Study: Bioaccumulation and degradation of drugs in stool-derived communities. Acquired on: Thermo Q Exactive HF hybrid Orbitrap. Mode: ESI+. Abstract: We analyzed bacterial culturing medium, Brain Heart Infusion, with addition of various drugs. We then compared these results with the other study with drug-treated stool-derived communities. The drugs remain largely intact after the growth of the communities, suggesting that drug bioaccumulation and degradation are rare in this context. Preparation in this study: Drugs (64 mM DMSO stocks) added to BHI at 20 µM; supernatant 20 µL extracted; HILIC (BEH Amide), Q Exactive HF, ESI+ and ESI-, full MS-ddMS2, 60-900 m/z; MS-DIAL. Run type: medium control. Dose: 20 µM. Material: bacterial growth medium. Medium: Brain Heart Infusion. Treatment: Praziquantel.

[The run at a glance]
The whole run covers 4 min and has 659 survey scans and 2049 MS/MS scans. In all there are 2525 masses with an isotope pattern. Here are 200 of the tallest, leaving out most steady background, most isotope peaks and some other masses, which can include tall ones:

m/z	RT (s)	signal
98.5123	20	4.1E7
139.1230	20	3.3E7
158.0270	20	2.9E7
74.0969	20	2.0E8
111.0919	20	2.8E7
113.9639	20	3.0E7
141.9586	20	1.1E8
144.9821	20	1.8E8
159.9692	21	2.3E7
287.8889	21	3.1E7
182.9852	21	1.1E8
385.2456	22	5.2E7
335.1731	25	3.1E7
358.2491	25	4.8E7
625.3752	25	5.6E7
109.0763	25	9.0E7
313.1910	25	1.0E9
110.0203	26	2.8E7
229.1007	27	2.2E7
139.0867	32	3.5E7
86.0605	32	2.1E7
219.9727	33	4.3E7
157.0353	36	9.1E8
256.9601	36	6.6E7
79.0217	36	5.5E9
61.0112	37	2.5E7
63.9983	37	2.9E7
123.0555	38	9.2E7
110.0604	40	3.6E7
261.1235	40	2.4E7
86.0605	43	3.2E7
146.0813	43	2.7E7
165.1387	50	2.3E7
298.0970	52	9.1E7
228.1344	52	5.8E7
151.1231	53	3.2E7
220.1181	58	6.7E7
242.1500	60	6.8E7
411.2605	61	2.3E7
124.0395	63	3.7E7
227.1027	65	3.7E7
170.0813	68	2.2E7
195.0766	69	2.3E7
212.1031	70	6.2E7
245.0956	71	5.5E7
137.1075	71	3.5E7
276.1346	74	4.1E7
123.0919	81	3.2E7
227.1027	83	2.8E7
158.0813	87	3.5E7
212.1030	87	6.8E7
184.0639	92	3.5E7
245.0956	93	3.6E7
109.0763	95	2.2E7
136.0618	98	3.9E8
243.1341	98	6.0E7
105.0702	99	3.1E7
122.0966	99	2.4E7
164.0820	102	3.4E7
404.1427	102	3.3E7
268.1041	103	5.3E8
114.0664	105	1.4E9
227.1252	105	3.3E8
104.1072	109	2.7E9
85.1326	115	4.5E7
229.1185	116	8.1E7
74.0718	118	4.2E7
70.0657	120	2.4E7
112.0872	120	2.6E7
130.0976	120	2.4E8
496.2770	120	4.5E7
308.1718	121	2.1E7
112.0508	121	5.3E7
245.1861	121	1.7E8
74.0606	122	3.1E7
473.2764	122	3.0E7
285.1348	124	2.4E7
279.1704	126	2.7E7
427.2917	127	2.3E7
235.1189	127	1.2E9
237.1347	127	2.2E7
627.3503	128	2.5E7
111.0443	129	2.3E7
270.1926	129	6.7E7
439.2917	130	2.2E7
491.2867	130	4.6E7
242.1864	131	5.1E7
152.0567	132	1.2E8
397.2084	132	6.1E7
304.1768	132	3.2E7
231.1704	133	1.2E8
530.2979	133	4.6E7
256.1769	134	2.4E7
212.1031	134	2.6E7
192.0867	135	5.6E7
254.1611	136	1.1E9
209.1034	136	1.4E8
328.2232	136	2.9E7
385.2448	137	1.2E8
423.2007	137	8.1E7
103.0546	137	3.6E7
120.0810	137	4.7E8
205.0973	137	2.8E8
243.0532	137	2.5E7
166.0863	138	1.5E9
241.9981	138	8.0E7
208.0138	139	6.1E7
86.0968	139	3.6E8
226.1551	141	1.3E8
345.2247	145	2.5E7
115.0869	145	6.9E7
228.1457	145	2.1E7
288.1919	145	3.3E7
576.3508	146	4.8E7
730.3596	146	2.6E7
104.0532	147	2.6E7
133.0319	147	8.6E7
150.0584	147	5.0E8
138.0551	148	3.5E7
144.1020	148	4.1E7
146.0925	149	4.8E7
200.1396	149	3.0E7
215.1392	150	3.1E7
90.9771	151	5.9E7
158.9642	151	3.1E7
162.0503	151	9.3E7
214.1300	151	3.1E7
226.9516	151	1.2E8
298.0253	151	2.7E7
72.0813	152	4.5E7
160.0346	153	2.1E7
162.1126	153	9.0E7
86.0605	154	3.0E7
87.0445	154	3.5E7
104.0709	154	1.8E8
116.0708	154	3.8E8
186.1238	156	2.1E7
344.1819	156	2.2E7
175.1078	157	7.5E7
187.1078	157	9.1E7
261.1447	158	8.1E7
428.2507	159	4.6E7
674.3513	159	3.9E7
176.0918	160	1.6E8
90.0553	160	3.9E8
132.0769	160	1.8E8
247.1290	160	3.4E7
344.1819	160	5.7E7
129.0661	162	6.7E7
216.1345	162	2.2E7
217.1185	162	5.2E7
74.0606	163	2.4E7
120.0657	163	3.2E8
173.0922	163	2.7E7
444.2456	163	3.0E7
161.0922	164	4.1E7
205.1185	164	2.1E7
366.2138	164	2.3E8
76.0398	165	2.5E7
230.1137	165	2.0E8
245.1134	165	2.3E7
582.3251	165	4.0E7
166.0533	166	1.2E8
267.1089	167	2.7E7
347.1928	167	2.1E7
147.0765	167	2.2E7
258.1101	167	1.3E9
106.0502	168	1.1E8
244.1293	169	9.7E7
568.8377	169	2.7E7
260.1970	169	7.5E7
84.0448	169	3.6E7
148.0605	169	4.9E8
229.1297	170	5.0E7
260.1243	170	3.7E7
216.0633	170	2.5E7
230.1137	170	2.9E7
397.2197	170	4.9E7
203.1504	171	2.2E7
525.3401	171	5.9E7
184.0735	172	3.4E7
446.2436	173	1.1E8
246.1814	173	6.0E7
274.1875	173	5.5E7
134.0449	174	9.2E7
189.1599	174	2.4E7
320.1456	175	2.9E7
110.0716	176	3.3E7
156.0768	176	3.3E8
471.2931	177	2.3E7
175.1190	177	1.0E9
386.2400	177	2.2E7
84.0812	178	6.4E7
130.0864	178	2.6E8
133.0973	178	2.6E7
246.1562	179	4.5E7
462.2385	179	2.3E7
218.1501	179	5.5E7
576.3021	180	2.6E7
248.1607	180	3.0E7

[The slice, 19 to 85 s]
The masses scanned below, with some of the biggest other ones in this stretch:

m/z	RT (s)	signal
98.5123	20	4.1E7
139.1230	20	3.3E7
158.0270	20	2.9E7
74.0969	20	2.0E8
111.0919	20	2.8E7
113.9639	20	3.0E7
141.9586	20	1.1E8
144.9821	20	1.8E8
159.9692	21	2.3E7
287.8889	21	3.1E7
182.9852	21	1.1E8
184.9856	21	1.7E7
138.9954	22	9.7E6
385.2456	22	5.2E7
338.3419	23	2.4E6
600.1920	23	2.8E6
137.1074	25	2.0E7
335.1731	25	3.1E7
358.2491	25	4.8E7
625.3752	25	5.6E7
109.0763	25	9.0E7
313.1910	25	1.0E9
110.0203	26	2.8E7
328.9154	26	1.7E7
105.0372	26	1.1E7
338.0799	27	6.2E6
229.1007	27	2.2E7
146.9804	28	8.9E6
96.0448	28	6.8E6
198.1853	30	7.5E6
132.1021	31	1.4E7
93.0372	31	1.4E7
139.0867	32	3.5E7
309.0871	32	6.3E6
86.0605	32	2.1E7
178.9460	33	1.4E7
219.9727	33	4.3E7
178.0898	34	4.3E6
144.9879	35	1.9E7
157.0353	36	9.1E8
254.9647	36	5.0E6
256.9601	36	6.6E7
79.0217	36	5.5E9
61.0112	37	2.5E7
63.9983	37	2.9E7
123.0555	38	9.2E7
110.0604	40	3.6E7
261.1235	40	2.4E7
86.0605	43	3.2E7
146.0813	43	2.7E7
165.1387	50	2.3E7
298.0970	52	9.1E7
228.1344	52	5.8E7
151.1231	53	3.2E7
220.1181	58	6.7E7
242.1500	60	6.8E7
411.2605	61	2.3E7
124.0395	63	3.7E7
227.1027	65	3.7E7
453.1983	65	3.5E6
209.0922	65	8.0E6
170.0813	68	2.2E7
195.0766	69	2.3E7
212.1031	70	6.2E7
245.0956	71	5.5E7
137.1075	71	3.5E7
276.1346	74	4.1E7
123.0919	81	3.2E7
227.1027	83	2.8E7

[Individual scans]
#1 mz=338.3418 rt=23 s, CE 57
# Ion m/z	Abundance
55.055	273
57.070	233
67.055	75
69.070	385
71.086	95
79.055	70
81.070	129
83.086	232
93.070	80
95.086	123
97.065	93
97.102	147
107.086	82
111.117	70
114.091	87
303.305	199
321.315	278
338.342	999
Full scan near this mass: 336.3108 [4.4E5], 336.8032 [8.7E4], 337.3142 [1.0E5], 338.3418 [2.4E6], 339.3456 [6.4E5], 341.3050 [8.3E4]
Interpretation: Ion formula C22H44NO+; adduct and structure open. Confidence 1.00.
Assigned peaks: 338.342 C22H44NO+ (precursor); 303.305 C22H39+ loss of H2O + NH3; 114.091 C6H12NO+; 111.117 C8H15+; 107.086 C8H11+; 97.102 C7H13+; 97.065 C6H9O+; 95.086 C7H11+; 93.070 C7H9+; 83.086 C6H11+; 81.070 C6H9+; 79.055 C6H7+; 71.086 C5H11+; 69.070 C5H9+; 67.055 C5H7+; 57.070 C4H9+; 55.055 C4H7+

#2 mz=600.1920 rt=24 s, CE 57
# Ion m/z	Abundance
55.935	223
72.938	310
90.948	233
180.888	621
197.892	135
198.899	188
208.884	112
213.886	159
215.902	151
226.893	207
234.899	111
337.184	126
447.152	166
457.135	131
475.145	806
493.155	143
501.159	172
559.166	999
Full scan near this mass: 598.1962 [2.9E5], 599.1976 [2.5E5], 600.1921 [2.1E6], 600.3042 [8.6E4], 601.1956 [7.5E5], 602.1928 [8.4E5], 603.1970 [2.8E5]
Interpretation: Formula: undetermined. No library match.

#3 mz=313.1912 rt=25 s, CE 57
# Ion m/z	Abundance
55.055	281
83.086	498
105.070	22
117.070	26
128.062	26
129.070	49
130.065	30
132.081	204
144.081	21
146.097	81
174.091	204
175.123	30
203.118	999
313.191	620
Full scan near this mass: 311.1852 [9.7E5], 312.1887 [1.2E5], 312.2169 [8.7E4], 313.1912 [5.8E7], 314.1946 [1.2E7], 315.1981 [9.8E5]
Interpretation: Neutral formula C19H24N2O2 ([M+H]+); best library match praziquantel, SMILES O=C(C1CCCCC1)N1CC(=O)N2CCc3ccccc3C2C1. A positional isomer or stereoisomer could give the same spectrum.
Assigned peaks: 313.191 C19H25N2O2+ (precursor); 203.118 C12H15N2O+ (*N1CC(=O)N2CCc3ccccc3C2C1); 175.123 C11H15N2+; 174.091 C11H12NO+; 146.097 C10H12N+; 144.081 C10H10N+; 132.081 C9H10N+; 129.070 C10H9+; 117.070 C9H9+; 83.086 C6H11+ (*C1CCCCC1); 55.055 C4H7+

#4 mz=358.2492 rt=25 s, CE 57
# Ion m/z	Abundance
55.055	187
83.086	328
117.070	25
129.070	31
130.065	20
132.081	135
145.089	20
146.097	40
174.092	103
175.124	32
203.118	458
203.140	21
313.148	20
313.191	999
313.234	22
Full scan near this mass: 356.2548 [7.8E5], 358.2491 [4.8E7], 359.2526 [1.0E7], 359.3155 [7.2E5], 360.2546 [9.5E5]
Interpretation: Best ion formula, uncertain: C21H32N3O2+. Confidence 0.56.
Assigned peaks: 313.191 C19H25N2O2+ loss of C2H7N; 203.118 C12H15N2O+; 174.092 C11H12NO+; 132.081 C9H10N+; 83.086 C6H11+; 55.055 C4H7+
Possible structures for C21H31N3O2 [M+H]+ (probability): 0.13 CN(C)Cc1c(OCC2CC2)ccc2c(CCC3CCNCC3)noc12; 0.87 other

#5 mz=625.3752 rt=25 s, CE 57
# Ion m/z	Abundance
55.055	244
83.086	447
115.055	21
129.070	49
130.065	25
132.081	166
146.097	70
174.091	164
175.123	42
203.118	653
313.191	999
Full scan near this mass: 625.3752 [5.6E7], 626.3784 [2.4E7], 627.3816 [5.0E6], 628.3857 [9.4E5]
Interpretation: Comes out with scan 3, and the two masses fit one molecule, C19H24N2O2, as [M+H]+ there and [2M+H]+ here. [2M+H]+ of C19H24N2O2: praziquantel, O=C(C1CCCCC1)N1CC(=O)N2CCc3ccccc3C2C1. Confidence 0.90. Likely class: Tetrahydroisoquinolines. This ion alone may not settle the call.
Assigned peaks: 313.191 C19H25N2O2+; 203.118 C12H15N2O+ (*N1CC(=O)N2CCc3ccccc3C2C1); 175.123 C11H15N2+; 174.091 C11H12NO+; 146.097 C10H12N+; 132.081 C9H10N+; 129.070 C10H9+; 83.086 C6H11+ (*C1CCCCC1); 55.055 C4H7+

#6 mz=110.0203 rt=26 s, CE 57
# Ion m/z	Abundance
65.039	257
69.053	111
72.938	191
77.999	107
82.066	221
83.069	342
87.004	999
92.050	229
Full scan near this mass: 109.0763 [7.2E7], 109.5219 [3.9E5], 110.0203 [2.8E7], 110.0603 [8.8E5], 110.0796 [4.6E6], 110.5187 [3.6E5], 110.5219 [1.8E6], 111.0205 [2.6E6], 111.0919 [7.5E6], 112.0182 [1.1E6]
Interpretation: Reads as inorganic or metal-containing ion. A better scan would help confirm this. Confidence 0.90.

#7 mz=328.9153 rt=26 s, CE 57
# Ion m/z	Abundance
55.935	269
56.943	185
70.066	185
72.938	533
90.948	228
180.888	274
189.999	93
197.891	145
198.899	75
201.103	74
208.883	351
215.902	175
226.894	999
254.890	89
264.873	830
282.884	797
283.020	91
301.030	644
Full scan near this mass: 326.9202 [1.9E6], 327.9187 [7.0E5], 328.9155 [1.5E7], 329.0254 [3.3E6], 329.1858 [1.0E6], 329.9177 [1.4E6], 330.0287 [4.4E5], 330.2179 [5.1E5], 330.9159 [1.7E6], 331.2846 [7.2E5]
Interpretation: Reads as inorganic or metal-containing ion. Confidence 0.80.

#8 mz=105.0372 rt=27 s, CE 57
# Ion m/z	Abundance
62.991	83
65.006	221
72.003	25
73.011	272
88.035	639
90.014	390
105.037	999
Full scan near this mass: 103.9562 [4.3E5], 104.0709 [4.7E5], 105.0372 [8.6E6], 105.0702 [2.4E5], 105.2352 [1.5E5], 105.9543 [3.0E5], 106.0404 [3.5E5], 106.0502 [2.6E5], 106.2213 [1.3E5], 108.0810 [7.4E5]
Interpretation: C4H9OS+; most likely C4H8OS as [M+H]+. No structure assigned. Confidence 0.90.
Assigned peaks: 105.037 C4H9OS+ (precursor); 73.011 C3H5S+ loss of CH4O; 65.006 CH5OS+ loss of C3H4; 62.991 CH3OS+ loss of C3H6

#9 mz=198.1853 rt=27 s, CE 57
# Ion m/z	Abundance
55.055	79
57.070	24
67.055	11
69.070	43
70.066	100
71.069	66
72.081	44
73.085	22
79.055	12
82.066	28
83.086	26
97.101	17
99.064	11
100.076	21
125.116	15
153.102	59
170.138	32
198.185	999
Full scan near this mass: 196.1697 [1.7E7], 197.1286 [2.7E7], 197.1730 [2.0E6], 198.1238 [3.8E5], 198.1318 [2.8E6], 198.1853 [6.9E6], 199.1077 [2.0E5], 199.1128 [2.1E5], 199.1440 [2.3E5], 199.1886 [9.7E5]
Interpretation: [M+H]+ of C12H23NO; best candidate, uncertain: Azacyclotridecan-2-one, O=C1CCCCCCCCCCCN1. Confidence 0.60.
Assigned peaks: 198.185 C12H24NO+ (precursor); 100.076 C5H10NO+ loss of C7H14; 97.101 C7H13+; 83.086 C6H11+; 82.066 C5H8N+; 79.055 C6H7+; 72.081 C4H10N+; 70.066 C4H8N+; 69.070 C5H9+; 67.055 C5H7+; 57.070 C4H9+; 55.055 C4H7+
Possible structures (probability): 0.60 Azacyclotridecan-2-one, O=C1CCCCCCCCCCCN1 as [M+H]+; 0.03 5-aminododecanoic acid, CCCCCCCC(N)CCCC(=O)O as [M+H-H2O]+; 0.37 other

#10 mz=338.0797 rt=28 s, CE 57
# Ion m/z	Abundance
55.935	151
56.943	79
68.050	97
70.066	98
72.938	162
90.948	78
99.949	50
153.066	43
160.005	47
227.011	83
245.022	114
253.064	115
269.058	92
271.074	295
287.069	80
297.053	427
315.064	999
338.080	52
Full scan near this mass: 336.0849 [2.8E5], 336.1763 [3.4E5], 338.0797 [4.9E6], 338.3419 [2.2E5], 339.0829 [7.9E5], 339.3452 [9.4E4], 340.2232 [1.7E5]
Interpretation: Reads as iron adduct ion (FeC13H20N3O4+). Confidence 0.77.

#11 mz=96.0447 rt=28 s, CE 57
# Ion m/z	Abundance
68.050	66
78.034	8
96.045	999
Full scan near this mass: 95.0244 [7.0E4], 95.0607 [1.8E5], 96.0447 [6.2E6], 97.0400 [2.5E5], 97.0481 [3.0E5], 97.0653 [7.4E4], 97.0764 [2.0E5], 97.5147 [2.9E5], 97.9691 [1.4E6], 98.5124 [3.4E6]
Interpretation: [M+H]+ of C5H5NO; best candidate, uncertain: 3-hydroxypyridine, Oc1cccnc1. Confidence 0.52.
Assigned peaks: 96.045 C5H6NO+ (precursor); 78.034 C5H4N+ loss of H2O; 68.050 C4H6N+ loss of CO
Possible structures for C5H5NO [M+H]+ (probability): 0.52 3-hydroxypyridine, Oc1cccnc1; 0.10 4-Pyridinol, O=c1cc[nH]cc1; 0.38 other

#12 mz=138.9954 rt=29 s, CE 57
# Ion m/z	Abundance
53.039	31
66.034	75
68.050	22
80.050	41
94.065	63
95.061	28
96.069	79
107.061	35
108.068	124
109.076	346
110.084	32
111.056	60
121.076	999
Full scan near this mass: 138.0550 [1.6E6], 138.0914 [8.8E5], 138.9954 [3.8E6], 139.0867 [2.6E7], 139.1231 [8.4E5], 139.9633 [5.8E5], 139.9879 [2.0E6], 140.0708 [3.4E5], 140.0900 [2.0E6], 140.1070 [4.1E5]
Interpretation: Formula: undetermined. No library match. The spectrum may be mixed.

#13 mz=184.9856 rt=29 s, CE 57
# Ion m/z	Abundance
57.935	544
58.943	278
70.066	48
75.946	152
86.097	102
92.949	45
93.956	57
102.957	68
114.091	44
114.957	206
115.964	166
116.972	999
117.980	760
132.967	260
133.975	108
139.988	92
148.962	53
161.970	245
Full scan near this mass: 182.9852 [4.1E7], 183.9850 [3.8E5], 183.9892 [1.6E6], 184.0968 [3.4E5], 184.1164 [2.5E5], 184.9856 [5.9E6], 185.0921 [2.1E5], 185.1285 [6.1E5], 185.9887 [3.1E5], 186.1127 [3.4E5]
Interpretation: Reads as inorganic or metal-containing ion. Confidence 0.80.

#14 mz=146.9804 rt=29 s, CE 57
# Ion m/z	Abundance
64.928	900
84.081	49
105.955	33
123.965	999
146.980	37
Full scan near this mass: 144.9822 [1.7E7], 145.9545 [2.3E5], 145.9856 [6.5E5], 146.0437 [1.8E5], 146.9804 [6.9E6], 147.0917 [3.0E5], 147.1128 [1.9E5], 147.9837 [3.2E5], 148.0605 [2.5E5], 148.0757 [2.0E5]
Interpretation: Reads as inorganic or metal-containing ion. Confidence 0.80.

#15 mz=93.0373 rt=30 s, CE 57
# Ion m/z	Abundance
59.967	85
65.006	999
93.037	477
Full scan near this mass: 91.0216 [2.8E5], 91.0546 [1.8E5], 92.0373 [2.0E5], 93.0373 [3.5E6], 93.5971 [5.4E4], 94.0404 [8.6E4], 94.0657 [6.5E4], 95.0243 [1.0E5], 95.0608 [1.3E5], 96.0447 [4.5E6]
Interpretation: [M+H]+ of C3H8OS; best candidate, uncertain: 1-methylsulfinylethane, CCS(C)=O. Confidence 0.51.
Assigned peaks: 93.037 C3H9OS+ (precursor); 65.006 CH5OS+ loss of C2H4
Possible structures for C3H8OS [M+H]+ (probability): 0.51 1-methylsulfinylethane, CCS(C)=O; 0.49 other

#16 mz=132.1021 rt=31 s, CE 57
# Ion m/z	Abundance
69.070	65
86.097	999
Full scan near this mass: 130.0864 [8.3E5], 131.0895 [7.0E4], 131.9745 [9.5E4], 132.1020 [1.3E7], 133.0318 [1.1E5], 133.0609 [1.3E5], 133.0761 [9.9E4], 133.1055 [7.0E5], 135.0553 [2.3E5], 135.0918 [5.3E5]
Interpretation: C6H14NO2+; most likely C6H13NO2 as [M+H]+. No structure assigned. Confidence 0.89. Likely class: Carboxylic acids and derivatives.
Assigned peaks: 86.097 C5H12N+ loss of CH2O2; 69.070 C5H9+ loss of CH5NO2
Possible structures for C6H13NO2 [M+H]+ (probability): 0.16 Leucine, CC(C)CC(N)C(=O)O; 0.05 Norleucine, CCCCC(N)C(=O)O; 0.79 other

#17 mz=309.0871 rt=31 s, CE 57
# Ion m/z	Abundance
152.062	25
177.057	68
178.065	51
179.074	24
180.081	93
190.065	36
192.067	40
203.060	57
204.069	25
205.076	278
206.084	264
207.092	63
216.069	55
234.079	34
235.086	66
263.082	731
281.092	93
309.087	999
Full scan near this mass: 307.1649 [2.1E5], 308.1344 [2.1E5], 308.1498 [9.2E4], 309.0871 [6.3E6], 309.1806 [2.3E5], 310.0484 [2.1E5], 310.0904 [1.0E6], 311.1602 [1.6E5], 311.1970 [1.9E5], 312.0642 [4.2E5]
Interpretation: [M+H]+ of C17H12N2O4; best candidate, uncertain: Flazin, O=C(O)c1cc2c([nH]c3ccccc32)c(-c2ccc(CO)o2)n1. Confidence 0.52.
Assigned peaks: 309.087 C17H13N2O4+ (precursor); 281.092 C16H13N2O3+ loss of CO; 263.082 C16H11N2O2+ loss of CH2O2; 207.092 C14H11N2+; 206.084 C14H10N2+•; 205.076 C14H9N2+; 190.065 C14H8N+; 180.081 C13H10N+; 178.065 C13H8N+
Possible structures for C17H12N2O4 [M+H]+ (probability): 0.52 Flazin, O=C(O)c1cc2c([nH]c3ccccc32)c(-c2ccc(CO)o2)n1; 0.03 O=C1c2ncccc2-c2[nH]c(=O)c3cc(CO)c(CO)cc3c21; 0.45 other

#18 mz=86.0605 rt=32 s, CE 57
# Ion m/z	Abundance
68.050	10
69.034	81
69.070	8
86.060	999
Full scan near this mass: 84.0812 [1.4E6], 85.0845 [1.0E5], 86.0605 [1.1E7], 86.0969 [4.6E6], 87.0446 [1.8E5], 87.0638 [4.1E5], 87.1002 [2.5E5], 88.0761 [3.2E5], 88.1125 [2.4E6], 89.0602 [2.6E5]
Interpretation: [M+H]+ of C4H7NO; a weak lead is 2-Pyrrolidinone, OC1=NCCC1 or something close to it. Confidence 0.66.
Assigned peaks: 86.060 C4H8NO+ (precursor); 69.034 C4H5O+ loss of NH3; 68.050 C4H6N+ loss of H2O
Possible structures (probability): 0.44 2-Pyrrolidinone, OC1=NCCC1 as [M+H]+; 0.05 gamma-Aminobutyric acid, NCCCC(=O)O as [M+H-H2O]+; 0.51 other

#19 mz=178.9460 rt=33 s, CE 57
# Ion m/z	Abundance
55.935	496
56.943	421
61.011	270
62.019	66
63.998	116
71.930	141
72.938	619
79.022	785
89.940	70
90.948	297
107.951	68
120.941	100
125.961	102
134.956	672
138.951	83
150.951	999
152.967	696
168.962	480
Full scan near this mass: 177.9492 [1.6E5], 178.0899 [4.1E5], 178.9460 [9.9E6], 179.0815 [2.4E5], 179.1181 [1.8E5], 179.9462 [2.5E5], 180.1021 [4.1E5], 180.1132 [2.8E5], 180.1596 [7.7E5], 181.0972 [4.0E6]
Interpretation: Reads as inorganic or metal-containing ion. Confidence 0.80.

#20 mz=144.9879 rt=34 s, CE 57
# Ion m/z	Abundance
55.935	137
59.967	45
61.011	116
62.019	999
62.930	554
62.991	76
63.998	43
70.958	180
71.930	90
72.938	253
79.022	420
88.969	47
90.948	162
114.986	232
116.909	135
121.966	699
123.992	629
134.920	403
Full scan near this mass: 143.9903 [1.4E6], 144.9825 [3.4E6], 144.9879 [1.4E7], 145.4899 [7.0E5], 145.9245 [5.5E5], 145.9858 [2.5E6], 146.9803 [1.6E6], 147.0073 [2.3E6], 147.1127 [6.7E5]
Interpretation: Reads as inorganic or metal-containing ion. Confidence 0.80.

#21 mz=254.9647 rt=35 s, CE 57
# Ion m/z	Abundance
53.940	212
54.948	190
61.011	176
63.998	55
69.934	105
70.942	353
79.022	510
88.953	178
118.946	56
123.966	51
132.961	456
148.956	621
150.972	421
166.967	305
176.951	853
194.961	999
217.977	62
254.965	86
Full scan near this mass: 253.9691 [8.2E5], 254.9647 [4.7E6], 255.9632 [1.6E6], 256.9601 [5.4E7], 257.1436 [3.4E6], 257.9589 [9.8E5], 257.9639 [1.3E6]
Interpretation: Reads as inorganic or metal-containing ion. Confidence 0.80.

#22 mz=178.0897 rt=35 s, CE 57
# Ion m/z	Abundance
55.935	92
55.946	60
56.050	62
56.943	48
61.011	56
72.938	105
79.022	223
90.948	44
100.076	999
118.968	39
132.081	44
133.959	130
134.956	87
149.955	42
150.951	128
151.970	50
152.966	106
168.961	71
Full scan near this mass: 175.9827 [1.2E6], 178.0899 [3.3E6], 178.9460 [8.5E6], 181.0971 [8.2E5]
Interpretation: C7H16NO2S+; most likely C7H15NO2S as [M+H]+. No structure assigned. A better scan would help confirm this. Confidence 0.91.
Assigned peaks: 100.076 C5H10NO+ loss of C2H6OS; 79.022 C2H7OS+ loss of C5H9NO; 61.011 C2H5S+; 56.050 C3H6N+

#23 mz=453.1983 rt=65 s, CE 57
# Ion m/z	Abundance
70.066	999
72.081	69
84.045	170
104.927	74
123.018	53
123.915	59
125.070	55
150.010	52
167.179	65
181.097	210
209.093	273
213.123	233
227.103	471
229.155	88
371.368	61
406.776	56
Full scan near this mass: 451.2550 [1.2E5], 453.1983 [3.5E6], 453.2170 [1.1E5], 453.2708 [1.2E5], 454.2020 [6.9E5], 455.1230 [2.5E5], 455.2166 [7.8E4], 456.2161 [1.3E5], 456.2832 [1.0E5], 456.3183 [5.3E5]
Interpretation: Ion formula C20H29N4O8+; adduct and structure open. Confidence 0.97.
Assigned peaks: 229.155 C11H21N2O3+; 227.103 C10H15N2O4+; 213.123 C10H17N2O3+; 209.093 C10H13N2O3+; 181.097 C9H13N2O2+; 167.179 C12H23+; 125.070 C6H9N2O+; 84.045 C4H6NO+; 72.081 C4H10N+; 70.066 C4H8N+

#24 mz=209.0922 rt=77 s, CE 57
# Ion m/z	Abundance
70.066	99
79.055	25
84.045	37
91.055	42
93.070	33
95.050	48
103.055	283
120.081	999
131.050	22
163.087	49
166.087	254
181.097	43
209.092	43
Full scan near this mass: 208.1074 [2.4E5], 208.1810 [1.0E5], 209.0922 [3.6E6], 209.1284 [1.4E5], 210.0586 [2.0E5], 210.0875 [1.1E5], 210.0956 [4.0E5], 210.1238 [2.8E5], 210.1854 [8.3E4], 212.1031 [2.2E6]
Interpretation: Ion formula C10H13N2O3+; adduct and structure open. Confidence 1.00.
Assigned peaks: 209.092 C10H13N2O3+ (precursor); 181.097 C9H13N2O2+ loss of CO; 166.087 C9H12NO2+ loss of HNCO; 163.087 C9H11N2O+ loss of CH2O2; 120.081 C8H10N+ loss of C2H3NO3; 103.055 C8H7+; 95.050 C6H7O+; 91.055 C7H7+; 70.066 C4H8N+

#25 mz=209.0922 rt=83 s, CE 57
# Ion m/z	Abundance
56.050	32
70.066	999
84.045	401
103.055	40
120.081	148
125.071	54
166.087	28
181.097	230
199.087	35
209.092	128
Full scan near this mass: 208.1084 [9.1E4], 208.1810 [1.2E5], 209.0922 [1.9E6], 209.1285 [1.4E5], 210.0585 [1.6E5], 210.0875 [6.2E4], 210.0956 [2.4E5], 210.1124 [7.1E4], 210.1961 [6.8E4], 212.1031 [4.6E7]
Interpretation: Ion formula C10H13N2O3+; adduct and structure open. Confidence 0.99.
Assigned peaks: 209.092 C10H13N2O3+ (precursor); 181.097 C9H13N2O2+ loss of CO; 125.071 C6H9N2O+ loss of C4H4O2; 120.081 C8H10N+ loss of C2H3NO3; 103.055 C8H7+; 84.045 C4H6NO+; 70.066 C4H8N+

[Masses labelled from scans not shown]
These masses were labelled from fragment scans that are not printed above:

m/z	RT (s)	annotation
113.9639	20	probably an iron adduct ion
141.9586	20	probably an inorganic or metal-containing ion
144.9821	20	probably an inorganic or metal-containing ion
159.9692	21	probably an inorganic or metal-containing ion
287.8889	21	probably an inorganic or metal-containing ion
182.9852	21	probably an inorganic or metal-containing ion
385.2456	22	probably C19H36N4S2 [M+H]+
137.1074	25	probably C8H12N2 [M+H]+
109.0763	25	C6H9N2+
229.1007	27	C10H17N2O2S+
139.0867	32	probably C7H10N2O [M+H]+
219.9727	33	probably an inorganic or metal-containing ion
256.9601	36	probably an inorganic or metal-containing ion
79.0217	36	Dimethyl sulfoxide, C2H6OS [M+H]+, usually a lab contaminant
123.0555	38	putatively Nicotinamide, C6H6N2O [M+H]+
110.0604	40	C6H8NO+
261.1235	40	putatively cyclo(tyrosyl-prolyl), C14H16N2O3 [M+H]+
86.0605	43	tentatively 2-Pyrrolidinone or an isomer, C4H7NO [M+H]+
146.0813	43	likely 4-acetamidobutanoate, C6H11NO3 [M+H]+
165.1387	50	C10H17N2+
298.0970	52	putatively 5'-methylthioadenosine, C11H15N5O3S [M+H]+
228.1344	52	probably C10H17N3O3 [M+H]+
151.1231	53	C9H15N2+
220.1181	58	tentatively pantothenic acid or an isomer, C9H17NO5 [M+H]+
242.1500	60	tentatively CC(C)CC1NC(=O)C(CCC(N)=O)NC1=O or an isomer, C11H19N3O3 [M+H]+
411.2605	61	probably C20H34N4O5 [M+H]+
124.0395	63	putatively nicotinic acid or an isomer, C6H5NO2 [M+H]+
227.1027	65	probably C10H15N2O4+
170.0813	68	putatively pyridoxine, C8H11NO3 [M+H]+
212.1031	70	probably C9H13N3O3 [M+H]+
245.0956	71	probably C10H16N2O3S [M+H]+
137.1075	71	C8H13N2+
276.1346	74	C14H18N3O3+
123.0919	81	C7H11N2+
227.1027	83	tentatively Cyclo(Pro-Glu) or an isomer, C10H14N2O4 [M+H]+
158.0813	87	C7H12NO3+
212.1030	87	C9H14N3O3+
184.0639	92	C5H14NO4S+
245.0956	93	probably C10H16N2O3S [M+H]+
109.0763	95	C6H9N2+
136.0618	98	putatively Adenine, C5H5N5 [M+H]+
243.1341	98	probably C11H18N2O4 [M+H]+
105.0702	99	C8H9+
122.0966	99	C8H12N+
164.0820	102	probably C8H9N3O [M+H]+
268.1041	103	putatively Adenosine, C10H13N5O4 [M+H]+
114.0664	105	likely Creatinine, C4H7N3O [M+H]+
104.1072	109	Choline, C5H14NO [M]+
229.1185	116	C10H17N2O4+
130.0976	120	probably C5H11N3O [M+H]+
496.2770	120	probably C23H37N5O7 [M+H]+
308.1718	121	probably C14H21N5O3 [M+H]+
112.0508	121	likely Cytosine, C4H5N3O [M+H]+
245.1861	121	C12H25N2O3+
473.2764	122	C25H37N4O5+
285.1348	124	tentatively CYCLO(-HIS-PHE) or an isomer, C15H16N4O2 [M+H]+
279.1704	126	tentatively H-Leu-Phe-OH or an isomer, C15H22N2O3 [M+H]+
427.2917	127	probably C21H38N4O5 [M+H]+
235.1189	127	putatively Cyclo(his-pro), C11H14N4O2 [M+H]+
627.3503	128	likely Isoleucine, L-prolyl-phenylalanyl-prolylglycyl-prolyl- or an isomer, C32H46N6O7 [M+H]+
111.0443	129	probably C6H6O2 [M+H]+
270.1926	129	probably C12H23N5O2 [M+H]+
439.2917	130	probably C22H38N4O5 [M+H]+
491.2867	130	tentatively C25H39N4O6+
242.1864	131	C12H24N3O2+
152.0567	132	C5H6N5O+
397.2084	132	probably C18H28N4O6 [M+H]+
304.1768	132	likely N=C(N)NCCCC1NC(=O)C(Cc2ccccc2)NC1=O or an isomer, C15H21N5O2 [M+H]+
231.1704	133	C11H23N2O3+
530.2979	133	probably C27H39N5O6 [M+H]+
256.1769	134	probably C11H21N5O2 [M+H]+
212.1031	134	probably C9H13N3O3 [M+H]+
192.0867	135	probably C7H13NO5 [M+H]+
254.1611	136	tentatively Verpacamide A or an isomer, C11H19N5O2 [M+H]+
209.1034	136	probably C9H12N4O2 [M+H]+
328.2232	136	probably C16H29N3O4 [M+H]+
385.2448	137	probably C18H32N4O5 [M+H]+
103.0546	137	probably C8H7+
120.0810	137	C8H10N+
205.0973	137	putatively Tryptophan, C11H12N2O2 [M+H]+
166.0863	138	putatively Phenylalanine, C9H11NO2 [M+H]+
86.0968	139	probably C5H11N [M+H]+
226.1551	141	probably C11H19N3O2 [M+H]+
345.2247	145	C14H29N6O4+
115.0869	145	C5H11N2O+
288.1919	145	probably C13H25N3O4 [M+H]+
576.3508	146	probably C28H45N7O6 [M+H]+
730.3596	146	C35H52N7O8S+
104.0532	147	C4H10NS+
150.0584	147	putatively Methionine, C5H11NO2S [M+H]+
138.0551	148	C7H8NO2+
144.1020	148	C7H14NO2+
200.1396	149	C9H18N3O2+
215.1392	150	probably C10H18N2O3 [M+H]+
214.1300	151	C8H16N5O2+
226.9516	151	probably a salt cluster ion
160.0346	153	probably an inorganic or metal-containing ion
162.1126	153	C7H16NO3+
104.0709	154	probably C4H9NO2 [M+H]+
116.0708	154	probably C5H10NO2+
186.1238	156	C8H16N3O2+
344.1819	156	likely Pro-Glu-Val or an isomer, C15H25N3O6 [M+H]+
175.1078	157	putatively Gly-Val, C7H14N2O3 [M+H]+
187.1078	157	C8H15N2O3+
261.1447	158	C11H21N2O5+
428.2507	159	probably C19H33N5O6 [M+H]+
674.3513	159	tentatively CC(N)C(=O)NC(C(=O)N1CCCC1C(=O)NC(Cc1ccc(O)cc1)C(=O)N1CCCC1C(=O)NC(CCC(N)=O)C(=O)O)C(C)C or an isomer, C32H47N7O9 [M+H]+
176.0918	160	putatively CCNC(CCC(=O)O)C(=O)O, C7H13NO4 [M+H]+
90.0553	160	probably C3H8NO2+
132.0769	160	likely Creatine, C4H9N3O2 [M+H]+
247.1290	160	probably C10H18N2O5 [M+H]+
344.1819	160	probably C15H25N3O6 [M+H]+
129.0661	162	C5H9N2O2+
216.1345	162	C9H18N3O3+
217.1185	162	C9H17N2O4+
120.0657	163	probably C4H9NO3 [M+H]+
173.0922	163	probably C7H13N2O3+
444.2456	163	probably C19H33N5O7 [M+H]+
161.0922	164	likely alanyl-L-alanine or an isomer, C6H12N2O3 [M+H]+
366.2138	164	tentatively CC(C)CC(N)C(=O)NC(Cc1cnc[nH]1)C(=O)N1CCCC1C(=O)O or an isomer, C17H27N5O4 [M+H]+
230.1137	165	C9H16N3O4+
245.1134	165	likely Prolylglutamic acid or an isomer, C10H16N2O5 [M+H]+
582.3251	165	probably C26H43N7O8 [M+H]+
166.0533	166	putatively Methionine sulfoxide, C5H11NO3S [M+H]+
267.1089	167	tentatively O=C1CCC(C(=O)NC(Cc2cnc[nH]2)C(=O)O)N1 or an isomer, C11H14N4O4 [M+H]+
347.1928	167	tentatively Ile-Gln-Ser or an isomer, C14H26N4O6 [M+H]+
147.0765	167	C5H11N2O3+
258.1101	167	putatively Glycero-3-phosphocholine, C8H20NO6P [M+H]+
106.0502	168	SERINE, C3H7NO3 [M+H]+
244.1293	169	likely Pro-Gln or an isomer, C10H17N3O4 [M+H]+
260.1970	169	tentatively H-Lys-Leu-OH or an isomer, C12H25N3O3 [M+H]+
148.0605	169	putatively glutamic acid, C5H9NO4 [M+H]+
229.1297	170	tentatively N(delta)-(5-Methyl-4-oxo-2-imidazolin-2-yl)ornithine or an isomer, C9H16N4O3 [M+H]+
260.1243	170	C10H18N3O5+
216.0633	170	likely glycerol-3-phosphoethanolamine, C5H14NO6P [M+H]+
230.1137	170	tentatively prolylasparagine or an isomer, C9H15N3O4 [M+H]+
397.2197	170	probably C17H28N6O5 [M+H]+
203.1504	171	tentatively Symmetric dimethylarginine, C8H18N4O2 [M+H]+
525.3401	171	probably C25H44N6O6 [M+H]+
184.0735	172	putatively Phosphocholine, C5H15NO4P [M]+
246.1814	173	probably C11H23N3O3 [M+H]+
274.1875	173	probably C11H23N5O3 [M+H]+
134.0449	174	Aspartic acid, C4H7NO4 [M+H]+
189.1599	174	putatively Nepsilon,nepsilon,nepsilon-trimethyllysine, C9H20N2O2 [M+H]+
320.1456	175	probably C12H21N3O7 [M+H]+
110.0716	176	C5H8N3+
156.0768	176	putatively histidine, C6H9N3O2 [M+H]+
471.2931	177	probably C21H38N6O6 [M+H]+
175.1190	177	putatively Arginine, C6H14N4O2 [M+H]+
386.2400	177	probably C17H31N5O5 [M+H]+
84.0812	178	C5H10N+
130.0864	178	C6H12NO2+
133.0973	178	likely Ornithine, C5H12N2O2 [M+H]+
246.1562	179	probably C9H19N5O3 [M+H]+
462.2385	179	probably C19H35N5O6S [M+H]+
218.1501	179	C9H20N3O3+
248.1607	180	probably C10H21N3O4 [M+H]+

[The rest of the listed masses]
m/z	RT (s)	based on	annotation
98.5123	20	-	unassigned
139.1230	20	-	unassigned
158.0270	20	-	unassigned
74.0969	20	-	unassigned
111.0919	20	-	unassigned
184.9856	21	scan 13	probably an inorganic or metal-containing ion
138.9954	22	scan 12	unassigned
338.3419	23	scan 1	C22H44NO+
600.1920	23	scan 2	unassigned
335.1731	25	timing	probably [M+Na]+ of the molecule that gives 313.1910 (putatively praziquantel)
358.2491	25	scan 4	tentatively C21H32N3O2+
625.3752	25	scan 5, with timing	probably [2M+H]+ of the molecule that gives 313.1910 (putatively praziquantel)
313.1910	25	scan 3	putatively praziquantel, C19H24N2O2 [M+H]+
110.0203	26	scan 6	probably an inorganic or metal-containing ion
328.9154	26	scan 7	probably an inorganic or metal-containing ion
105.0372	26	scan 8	probably C4H8OS [M+H]+
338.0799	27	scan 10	probably an iron adduct ion
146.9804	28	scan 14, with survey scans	probably an isotope peak of 144.9822
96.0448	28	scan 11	tentatively 3-hydroxypyridine, C5H5NO [M+H]+
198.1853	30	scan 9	tentatively Azacyclotridecan-2-one, C12H23NO [M+H]+, usually a lab contaminant
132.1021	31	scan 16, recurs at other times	probably C6H13NO2 [M+H]+ (perhaps background, or a peak's tail)
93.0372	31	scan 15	tentatively 1-methylsulfinylethane, C3H8OS [M+H]+
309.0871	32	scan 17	tentatively Flazin, C17H12N2O4 [M+H]+
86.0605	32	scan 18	tentatively 2-Pyrrolidinone or an isomer, C4H7NO [M+H]+
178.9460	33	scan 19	probably an inorganic or metal-containing ion
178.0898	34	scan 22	probably C7H15NO2S [M+H]+
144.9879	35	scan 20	probably an inorganic or metal-containing ion
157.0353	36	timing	probably [2M+H]+ of the molecule that gives 79.0217 (Dimethyl sulfoxide), usually a lab contaminant
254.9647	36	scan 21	probably an inorganic or metal-containing ion
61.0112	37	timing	probably [M+H-H2O]+ of the molecule that gives 79.0217 (Dimethyl sulfoxide), usually a lab contaminant
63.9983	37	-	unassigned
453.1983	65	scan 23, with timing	probably [2M+H]+ of the molecule that gives 227.1027 (C10H14N2O4)
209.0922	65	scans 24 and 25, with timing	probably [M+H-H2O]+ of the molecule that gives 227.1027 (C10H14N2O4)
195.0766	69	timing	probably [M+H-NH3]+ of the molecule that gives 212.1031 (C9H13N3O3)
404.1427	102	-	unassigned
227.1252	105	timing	probably [2M+H]+ of the molecule that gives 114.0664 (likely Creatinine)
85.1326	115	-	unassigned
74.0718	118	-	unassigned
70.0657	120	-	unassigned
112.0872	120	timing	probably [M+H-H2O]+ of the molecule that gives 130.0976 (C5H11N3O)
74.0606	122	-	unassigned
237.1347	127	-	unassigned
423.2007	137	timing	probably [M+K]+ of the molecule that gives 385.2448 (C18H32N4O5)
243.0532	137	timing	probably [M+K]+ of the molecule that gives 205.0973 (putatively Tryptophan)
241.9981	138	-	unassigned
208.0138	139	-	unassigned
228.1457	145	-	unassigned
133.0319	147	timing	probably [M+H-NH3]+ of the molecule that gives 150.0584 (putatively Methionine)
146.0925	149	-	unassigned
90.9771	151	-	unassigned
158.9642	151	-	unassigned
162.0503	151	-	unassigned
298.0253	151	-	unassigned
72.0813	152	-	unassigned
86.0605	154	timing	probably [M+H-H2O]+ of the molecule that gives 104.0709 (C4H9NO2)
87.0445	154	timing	probably [M+H-NH3]+ of the molecule that gives 104.0709 (C4H9NO2)
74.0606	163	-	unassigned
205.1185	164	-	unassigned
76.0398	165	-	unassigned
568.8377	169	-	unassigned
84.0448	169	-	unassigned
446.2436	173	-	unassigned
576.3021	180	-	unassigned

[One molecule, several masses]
- At 25 s, 3 masses probably come from one molecule, putatively praziquantel (C19H24N2O2): 313.1910 [M+H]+, 335.1731 [M+Na]+ and 625.3752 [2M+H]+.
- At 36 s, 3 masses probably come from one molecule, Dimethyl sulfoxide (C2H6OS), usually a lab contaminant: 79.0217 [M+H]+, 61.0112 [M+H-H2O]+ and 157.0353 [2M+H]+.
- At 65 s, 3 masses probably come from one molecule, C10H14N2O4: 227.1027 [M+H]+, 209.0922 [M+H-H2O]+ and 453.1983 [2M+H]+.
- At 70 s, 2 masses probably come from one molecule, C9H13N3O3: 212.1031 [M+H]+ and 195.0766 [M+H-NH3]+.
- At 105 s, 2 masses probably come from one molecule, likely Creatinine (C4H7N3O): 114.0664 [M+H]+ and 227.1252 [2M+H]+.
- At 120 s, 2 masses probably come from one molecule, C5H11N3O: 130.0976 [M+H]+ and 112.0872 [M+H-H2O]+.
- At 137 s, 2 masses probably come from one molecule, C18H32N4O5: 385.2448 [M+H]+ and 423.2007 [M+K]+.
- At 137 s, 2 masses probably come from one molecule, putatively Tryptophan (C11H12N2O2): 205.0973 [M+H]+ and 243.0532 [M+K]+.
- At 147 s, 2 masses probably come from one molecule, putatively Methionine (C5H11NO2S): 150.0584 [M+H]+ and 133.0319 [M+H-NH3]+.
- At 154 s, 3 masses probably come from one molecule, C4H9NO2: 104.0709 [M+H]+, 86.0605 [M+H-H2O]+ and 87.0445 [M+H-NH3]+.